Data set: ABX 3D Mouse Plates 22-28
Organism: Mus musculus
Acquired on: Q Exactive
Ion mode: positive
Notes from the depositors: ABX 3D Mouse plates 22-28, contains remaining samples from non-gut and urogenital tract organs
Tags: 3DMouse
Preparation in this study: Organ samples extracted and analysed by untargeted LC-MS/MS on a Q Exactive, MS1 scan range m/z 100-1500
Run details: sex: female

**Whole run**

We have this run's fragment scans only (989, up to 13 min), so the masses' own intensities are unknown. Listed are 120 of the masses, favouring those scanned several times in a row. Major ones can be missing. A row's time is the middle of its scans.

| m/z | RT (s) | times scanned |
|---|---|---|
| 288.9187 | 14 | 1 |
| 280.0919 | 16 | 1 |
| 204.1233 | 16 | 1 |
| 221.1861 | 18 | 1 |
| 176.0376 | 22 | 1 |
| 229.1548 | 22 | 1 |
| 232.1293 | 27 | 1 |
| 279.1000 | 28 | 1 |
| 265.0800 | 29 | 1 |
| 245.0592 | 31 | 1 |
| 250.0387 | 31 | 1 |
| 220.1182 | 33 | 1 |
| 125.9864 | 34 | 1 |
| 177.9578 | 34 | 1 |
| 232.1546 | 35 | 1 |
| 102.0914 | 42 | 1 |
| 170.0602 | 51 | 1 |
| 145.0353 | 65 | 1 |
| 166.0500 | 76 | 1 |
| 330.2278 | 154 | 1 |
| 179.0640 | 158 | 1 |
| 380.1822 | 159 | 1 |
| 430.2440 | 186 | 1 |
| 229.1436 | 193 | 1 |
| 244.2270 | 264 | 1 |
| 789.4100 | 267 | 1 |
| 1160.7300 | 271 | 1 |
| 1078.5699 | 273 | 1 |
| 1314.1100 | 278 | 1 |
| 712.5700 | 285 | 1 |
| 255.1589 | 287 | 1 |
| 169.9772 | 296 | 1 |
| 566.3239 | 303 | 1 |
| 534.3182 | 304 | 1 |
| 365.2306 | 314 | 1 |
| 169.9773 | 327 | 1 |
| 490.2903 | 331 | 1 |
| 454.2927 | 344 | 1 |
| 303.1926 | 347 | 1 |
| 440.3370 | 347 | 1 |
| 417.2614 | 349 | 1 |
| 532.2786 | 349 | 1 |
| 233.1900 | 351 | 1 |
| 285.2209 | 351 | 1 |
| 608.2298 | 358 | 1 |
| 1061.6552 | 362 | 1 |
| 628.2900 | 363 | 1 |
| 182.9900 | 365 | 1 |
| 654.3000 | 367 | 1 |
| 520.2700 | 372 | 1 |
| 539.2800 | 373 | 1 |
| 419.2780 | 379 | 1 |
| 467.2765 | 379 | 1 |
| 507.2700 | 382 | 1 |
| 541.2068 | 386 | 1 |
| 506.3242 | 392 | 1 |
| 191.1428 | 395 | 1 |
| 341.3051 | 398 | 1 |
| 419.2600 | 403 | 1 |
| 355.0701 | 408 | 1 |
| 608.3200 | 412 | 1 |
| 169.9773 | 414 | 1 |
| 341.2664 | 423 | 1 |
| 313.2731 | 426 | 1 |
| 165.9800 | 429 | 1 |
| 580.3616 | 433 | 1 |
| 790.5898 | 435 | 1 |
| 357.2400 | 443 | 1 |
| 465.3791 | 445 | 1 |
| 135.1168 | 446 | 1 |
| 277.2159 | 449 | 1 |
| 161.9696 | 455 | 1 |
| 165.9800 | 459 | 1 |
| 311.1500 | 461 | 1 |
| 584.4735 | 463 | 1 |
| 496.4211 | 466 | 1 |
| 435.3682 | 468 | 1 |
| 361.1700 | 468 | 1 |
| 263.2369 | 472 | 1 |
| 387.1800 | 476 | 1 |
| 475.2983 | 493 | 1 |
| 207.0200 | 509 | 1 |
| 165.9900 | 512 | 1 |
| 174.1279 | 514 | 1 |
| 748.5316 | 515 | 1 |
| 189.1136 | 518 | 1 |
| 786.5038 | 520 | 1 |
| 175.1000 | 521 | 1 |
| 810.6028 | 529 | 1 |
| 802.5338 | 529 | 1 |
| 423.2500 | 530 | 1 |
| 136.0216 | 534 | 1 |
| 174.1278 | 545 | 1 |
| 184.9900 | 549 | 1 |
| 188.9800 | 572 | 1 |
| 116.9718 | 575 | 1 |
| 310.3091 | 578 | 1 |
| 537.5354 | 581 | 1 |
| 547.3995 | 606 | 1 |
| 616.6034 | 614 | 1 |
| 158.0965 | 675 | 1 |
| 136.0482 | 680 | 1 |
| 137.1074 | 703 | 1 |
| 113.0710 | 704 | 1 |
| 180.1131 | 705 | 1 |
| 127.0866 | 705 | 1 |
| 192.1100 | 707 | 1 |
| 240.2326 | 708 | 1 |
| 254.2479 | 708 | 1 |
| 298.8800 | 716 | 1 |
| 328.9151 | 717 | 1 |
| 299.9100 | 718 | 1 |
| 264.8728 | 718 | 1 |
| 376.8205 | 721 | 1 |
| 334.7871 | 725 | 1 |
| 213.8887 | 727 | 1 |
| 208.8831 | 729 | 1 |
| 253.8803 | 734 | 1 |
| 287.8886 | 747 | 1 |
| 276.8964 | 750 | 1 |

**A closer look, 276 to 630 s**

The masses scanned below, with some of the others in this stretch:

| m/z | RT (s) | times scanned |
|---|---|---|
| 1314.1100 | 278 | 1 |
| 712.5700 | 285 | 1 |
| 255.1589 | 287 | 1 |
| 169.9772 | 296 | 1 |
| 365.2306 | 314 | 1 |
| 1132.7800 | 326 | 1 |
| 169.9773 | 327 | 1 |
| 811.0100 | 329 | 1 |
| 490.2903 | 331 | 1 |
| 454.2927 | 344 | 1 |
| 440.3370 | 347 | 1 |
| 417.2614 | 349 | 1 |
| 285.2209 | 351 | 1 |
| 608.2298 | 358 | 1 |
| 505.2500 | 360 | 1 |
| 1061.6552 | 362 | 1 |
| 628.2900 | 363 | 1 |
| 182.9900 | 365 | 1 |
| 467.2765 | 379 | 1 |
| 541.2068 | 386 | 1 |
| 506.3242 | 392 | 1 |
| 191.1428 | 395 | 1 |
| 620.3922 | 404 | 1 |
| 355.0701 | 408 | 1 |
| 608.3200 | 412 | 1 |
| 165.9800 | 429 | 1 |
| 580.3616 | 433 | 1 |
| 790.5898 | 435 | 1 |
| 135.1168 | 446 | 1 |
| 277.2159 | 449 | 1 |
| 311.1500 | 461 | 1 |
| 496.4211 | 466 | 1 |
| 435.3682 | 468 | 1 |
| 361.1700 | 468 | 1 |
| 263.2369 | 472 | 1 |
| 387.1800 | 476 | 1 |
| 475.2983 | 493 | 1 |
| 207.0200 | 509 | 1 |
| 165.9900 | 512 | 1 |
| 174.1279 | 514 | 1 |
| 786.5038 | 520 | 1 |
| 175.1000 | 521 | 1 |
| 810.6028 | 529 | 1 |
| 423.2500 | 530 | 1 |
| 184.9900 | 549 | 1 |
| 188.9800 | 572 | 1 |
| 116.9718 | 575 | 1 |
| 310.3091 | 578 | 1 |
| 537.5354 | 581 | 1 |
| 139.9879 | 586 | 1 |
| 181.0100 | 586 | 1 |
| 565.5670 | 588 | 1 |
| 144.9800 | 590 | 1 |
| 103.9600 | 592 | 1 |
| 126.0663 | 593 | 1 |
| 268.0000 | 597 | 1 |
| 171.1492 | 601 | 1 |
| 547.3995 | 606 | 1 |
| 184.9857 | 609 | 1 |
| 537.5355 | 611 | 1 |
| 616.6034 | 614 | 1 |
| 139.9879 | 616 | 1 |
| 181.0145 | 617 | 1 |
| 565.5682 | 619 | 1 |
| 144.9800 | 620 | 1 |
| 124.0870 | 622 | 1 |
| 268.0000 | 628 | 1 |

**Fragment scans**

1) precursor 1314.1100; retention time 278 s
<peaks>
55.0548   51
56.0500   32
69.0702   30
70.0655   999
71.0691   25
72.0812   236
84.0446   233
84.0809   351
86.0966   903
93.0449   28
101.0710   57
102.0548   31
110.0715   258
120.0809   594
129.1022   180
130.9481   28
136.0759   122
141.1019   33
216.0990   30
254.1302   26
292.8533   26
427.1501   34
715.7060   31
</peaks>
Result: Small ions: 136.0759 C8H10NO+, 129.1022 C6H13N2O+, 120.0809 C8H10N+, 110.0715 C5H8N3+, 101.0710 C4H9N2O+, 86.0966 C5H12N+, 84.0809 C5H10N+, 84.0446 C4H6NO+, 72.0812 C4H10N+, 70.0655 C4H8N+, 55.0548 C4H7+. Commonly read as 120.0809 (phenylalanine immonium), 110.0715 (histidine immonium), 86.0966 (leucine or isoleucine immonium), though other structures fit.

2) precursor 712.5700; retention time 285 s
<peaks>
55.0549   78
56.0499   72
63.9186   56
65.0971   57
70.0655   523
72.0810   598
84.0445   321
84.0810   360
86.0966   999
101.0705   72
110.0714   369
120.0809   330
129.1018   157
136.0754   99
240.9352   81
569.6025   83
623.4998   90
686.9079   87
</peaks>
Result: Small ions: 120.0809 C8H10N+, 110.0714 C5H8N3+, 101.0705 C4H9N2O+, 86.0966 C5H12N+, 84.0810 C5H10N+, 84.0445 C4H6NO+, 72.0810 C4H10N+, 70.0655 C4H8N+, 56.0499 C3H6N+, 55.0549 C4H7+. Commonly read as 120.0809 (phenylalanine immonium), 110.0714 (histidine immonium), 86.0966 (leucine or isoleucine immonium), though other structures fit.

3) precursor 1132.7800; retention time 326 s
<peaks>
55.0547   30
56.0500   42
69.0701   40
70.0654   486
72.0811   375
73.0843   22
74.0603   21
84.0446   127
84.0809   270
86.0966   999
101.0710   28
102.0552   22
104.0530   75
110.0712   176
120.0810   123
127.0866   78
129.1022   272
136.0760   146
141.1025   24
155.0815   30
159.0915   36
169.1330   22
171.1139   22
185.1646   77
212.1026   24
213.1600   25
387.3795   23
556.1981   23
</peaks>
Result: Small ions: 136.0760 C8H10NO+, 129.1022 C6H13N2O+, 127.0866 C6H11N2O+, 120.0810 C8H10N+, 110.0712 C5H8N3+, 86.0966 C5H12N+, 84.0809 C5H10N+, 84.0446 C4H6NO+, 72.0811 C4H10N+, 70.0654 C4H8N+. Commonly read as 110.0712 (histidine immonium), 86.0966 (leucine or isoleucine immonium), 84.0809 (lysine or pipecolate immonium), though other structures fit.

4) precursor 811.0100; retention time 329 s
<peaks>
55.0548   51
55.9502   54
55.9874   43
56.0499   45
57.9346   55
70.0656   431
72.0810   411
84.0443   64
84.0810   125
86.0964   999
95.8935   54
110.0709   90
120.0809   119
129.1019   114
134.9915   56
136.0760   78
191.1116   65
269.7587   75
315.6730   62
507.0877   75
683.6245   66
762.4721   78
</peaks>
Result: Small ions: 136.0760 C8H10NO+, 120.0809 C8H10N+, 110.0709 C5H8N3+, 86.0964 C5H12N+, 84.0810 C5H10N+, 84.0443 C4H6NO+, 72.0810 C4H10N+, 70.0656 C4H8N+, 55.0548 C4H7+. Commonly read as 86.0964 (leucine or isoleucine immonium), 70.0656 (proline immonium), though other structures fit.

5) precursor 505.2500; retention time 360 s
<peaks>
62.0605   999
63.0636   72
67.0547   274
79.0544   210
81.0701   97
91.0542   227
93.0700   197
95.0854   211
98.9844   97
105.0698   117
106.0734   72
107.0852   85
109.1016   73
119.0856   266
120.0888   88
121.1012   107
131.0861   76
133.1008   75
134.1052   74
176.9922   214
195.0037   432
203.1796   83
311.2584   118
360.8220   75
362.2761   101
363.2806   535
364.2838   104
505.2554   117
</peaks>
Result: Small ions: 133.1008 C10H13+, 131.0861 C10H11+, 121.1012 C9H13+, 119.0856 C9H11+, 109.1016 C8H13+, 107.0852 C8H11+, 105.0698 C8H9+, 95.0854 C7H11+, 93.0700 C7H9+, 91.0542 C7H7+, 81.0701 C6H9+, 79.0544 C6H7+, 67.0547 C5H7+, 62.0605 C2H8NO+. Commonly read as 91.0542 (benzyl or tropylium), though other structures fit.

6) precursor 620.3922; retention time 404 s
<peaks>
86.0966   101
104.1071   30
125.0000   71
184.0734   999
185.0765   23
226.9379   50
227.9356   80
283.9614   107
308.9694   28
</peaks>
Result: Tentative composition C31H59NO9P+.
Peaks:
  184.0734: C5H15NO4P+
  125.0000: C2H6O4P+
  86.0966: C5H12N+

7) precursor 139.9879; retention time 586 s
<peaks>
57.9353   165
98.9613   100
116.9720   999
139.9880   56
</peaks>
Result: Likely inorganic or metal-containing ion. Confidence 0.80.

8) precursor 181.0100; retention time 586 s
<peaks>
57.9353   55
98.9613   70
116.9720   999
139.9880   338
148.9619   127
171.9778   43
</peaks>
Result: Likely inorganic or metal-containing ion. Confidence 0.80.

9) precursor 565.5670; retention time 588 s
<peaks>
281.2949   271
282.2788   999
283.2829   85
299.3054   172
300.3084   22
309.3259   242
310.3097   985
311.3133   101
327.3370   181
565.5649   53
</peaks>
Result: [M+H]+ of C36H72N2O2; probably N-[2-(hexadecanoylamino)ethyl]octadecanamide, CCCCCCCCCCCCCCCCCC(=O)NCCNC(=O)CCCCCCCCCCCCCCC or a near isomer. Confidence 0.73.
Peaks:
  565.5649: C36H73N2O2+ precursor
  327.3370: C20H43N2O+
  310.3097: C20H40NO+
  309.3259: C20H41N2+
  299.3054: C18H39N2O+
  282.2788: C18H36NO+
  281.2949: C18H37N2+

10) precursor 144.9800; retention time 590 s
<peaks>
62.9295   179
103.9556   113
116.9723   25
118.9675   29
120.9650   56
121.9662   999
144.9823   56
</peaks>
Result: Likely inorganic or metal-containing ion. Confidence 0.80.

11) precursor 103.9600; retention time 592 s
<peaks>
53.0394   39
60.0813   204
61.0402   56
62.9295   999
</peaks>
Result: Likely inorganic or metal-containing ion. A better scan would help confirm this. Confidence 0.78.

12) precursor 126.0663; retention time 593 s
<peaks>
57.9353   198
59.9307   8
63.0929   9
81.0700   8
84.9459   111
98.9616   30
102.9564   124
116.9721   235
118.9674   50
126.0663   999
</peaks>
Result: Tentative composition C5H8N3O+.

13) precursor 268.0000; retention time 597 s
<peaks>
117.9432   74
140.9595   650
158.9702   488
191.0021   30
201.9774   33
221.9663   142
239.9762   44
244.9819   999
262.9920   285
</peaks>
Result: Likely inorganic or metal-containing ion. Confidence 0.80.

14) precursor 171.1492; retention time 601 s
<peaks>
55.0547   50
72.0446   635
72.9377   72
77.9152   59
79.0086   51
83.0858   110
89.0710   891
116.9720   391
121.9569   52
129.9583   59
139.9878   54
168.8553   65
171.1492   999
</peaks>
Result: [M+H]+ of C9H18N2O; best candidate, uncertain: 3-Cyclohexyl-1,1-dimethylurea, CN(C)C(=O)NC1CCCCC1. Confidence 0.57.
Chance of each structure for C9H18N2O [M+H]+:
  3-Cyclohexyl-1,1-dimethylurea, CN(C)C(=O)NC1CCCCC1: 0.57
  something else: 0.43
Peaks:
  171.1492: C9H19N2O+ precursor
  89.0710: C3H9N2O+ (C6H10 lost)
  83.0858: C6H11+ (C3H8N2O lost)
  72.0446: C3H6NO+ (C6H13N lost)
  55.0547: C4H7+

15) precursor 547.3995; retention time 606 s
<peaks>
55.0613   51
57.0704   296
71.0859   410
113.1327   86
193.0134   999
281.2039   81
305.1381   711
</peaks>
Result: C33H55O6+; most likely C33H54O6 as [M+H]+. No structure assigned. Confidence 1.00. Likely class: Benzene and substituted derivatives.
Peaks:
  305.1381: C17H21O5+
  193.0134: C9H5O5+
  113.1327: C8H17+
  71.0859: C5H11+
  57.0704: C4H9+

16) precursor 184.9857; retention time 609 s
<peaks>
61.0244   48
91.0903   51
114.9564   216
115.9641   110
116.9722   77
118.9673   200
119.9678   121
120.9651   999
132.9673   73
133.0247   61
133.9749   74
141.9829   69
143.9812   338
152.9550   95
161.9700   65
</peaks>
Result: Likely inorganic or metal-containing ion. Confidence 0.80.

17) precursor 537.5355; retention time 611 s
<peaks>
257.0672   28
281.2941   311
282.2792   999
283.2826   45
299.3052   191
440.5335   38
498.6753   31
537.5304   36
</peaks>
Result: [M+H]+ of C34H68N2O2; a weak lead is N-[2-(hexadecanoylamino)ethyl]hexadecanamide, CCCCCCCCCCCCCCCC(=O)NCCNC(=O)CCCCCCCCCCCCCCC or something close to it. Confidence 0.68. Likely class: Fatty Acyls.
Peaks:
  537.5304: C34H69N2O2+ precursor
  299.3052: C18H39N2O+
  282.2792: C18H36NO+
  281.2941: C18H37N2+

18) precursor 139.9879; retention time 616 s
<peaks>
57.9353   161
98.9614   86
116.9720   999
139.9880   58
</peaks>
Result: Likely inorganic or metal-containing ion. Confidence 0.80.

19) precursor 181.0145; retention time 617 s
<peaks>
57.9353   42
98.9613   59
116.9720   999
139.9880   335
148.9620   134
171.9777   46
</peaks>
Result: Likely inorganic or metal-containing ion. Confidence 0.80.

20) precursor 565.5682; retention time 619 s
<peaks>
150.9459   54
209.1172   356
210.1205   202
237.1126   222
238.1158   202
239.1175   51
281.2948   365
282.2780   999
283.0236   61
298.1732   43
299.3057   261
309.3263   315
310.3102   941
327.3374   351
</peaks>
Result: Composition C36H73N2O2+; not identified further. Confidence 1.00. Likely class: Fatty Acyls.
Peaks:
  327.3374: C20H43N2O+
  310.3102: C20H40NO+
  309.3263: C20H41N2+
  299.3057: C18H39N2O+
  281.2948: C18H37N2+

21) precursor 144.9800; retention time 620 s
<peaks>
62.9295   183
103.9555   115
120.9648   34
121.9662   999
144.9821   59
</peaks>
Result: Likely inorganic or metal-containing ion. A better scan would help confirm this. Confidence 0.78.

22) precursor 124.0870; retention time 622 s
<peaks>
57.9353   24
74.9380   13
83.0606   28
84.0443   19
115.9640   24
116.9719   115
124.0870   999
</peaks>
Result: Likely inorganic or metal-containing ion. Confidence 0.80.

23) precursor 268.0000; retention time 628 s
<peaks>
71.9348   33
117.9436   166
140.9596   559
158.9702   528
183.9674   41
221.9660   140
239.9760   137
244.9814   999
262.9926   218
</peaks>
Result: Likely inorganic or metal-containing ion. Confidence 0.80.

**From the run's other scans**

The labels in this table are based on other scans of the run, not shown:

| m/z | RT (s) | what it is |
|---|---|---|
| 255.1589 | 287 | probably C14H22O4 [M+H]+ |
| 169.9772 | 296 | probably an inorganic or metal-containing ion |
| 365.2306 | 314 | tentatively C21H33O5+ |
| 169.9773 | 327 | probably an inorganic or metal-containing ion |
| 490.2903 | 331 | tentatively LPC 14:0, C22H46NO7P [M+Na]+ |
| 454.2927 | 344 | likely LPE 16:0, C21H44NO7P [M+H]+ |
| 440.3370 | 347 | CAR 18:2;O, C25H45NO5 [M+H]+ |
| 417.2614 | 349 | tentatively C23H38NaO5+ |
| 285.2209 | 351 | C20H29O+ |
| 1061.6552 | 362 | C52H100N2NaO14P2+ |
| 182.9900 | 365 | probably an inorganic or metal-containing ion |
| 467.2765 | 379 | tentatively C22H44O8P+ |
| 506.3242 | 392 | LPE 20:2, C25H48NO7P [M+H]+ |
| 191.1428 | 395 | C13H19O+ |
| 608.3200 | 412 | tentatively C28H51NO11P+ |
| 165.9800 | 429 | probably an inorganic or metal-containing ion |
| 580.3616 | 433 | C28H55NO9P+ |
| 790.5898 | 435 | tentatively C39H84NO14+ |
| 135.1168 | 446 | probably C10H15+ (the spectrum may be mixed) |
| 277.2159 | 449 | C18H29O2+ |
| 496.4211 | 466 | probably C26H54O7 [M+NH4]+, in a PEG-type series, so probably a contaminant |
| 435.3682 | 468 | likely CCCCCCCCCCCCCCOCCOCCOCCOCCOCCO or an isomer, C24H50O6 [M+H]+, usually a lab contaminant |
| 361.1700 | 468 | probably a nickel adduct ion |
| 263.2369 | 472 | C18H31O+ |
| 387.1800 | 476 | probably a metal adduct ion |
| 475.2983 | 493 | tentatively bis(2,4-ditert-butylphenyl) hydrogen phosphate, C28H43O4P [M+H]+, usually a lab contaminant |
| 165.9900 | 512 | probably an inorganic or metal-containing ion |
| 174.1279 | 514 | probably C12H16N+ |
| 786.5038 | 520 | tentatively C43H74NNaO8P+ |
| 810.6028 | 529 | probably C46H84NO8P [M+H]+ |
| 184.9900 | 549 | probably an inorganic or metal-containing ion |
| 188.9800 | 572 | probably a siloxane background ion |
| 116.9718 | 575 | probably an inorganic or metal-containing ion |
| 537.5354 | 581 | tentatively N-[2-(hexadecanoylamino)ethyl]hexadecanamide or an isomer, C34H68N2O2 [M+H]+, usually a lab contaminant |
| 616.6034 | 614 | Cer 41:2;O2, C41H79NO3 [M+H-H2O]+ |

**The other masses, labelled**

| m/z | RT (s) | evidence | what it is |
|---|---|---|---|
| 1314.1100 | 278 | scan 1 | unknown |
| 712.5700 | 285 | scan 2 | unknown |
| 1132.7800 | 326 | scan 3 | unknown |
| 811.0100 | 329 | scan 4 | unknown |
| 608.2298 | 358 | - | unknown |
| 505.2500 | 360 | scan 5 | unknown |
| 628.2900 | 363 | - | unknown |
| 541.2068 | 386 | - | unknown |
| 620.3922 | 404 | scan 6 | tentatively C31H59NO9P+ |
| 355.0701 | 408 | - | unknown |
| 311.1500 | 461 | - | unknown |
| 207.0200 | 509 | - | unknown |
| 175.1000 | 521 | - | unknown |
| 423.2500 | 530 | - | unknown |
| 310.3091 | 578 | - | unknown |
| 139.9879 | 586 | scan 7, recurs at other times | probably an inorganic or metal-containing ion (perhaps background, or a peak's tail) |
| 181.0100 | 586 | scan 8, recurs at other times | probably an inorganic or metal-containing ion (perhaps background, or a peak's tail) |
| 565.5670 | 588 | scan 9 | likely N-[2-(hexadecanoylamino)ethyl]octadecanamide or an isomer, C36H72N2O2 [M+H]+, usually a lab contaminant |
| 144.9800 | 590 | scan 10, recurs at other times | probably an inorganic or metal-containing ion (perhaps background, or a peak's tail) |
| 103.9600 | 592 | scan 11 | probably an inorganic or metal-containing ion |
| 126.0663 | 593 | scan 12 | tentatively C5H8N3O+ |
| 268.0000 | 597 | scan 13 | probably an inorganic or metal-containing ion |
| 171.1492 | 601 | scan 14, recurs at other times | tentatively 3-Cyclohexyl-1,1-dimethylurea, C9H18N2O [M+H]+ (perhaps background, or a peak's tail) |
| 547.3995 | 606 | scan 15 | probably C33H54O6 [M+H]+ |
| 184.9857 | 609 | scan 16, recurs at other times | probably an inorganic or metal-containing ion (perhaps background, or a peak's tail) |
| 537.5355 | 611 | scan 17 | tentatively N-[2-(hexadecanoylamino)ethyl]hexadecanamide or an isomer, C34H68N2O2 [M+H]+, usually a lab contaminant |
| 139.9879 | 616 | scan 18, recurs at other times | probably an inorganic or metal-containing ion (perhaps background, or a peak's tail) |
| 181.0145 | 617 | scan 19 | probably an inorganic or metal-containing ion |
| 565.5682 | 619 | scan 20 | C36H73N2O2+ |
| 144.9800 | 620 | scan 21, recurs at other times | probably an inorganic or metal-containing ion (perhaps background, or a peak's tail) |
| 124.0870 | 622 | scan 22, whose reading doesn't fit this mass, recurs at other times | unknown (perhaps background, or a peak's tail) |
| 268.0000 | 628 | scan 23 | probably an inorganic or metal-containing ion |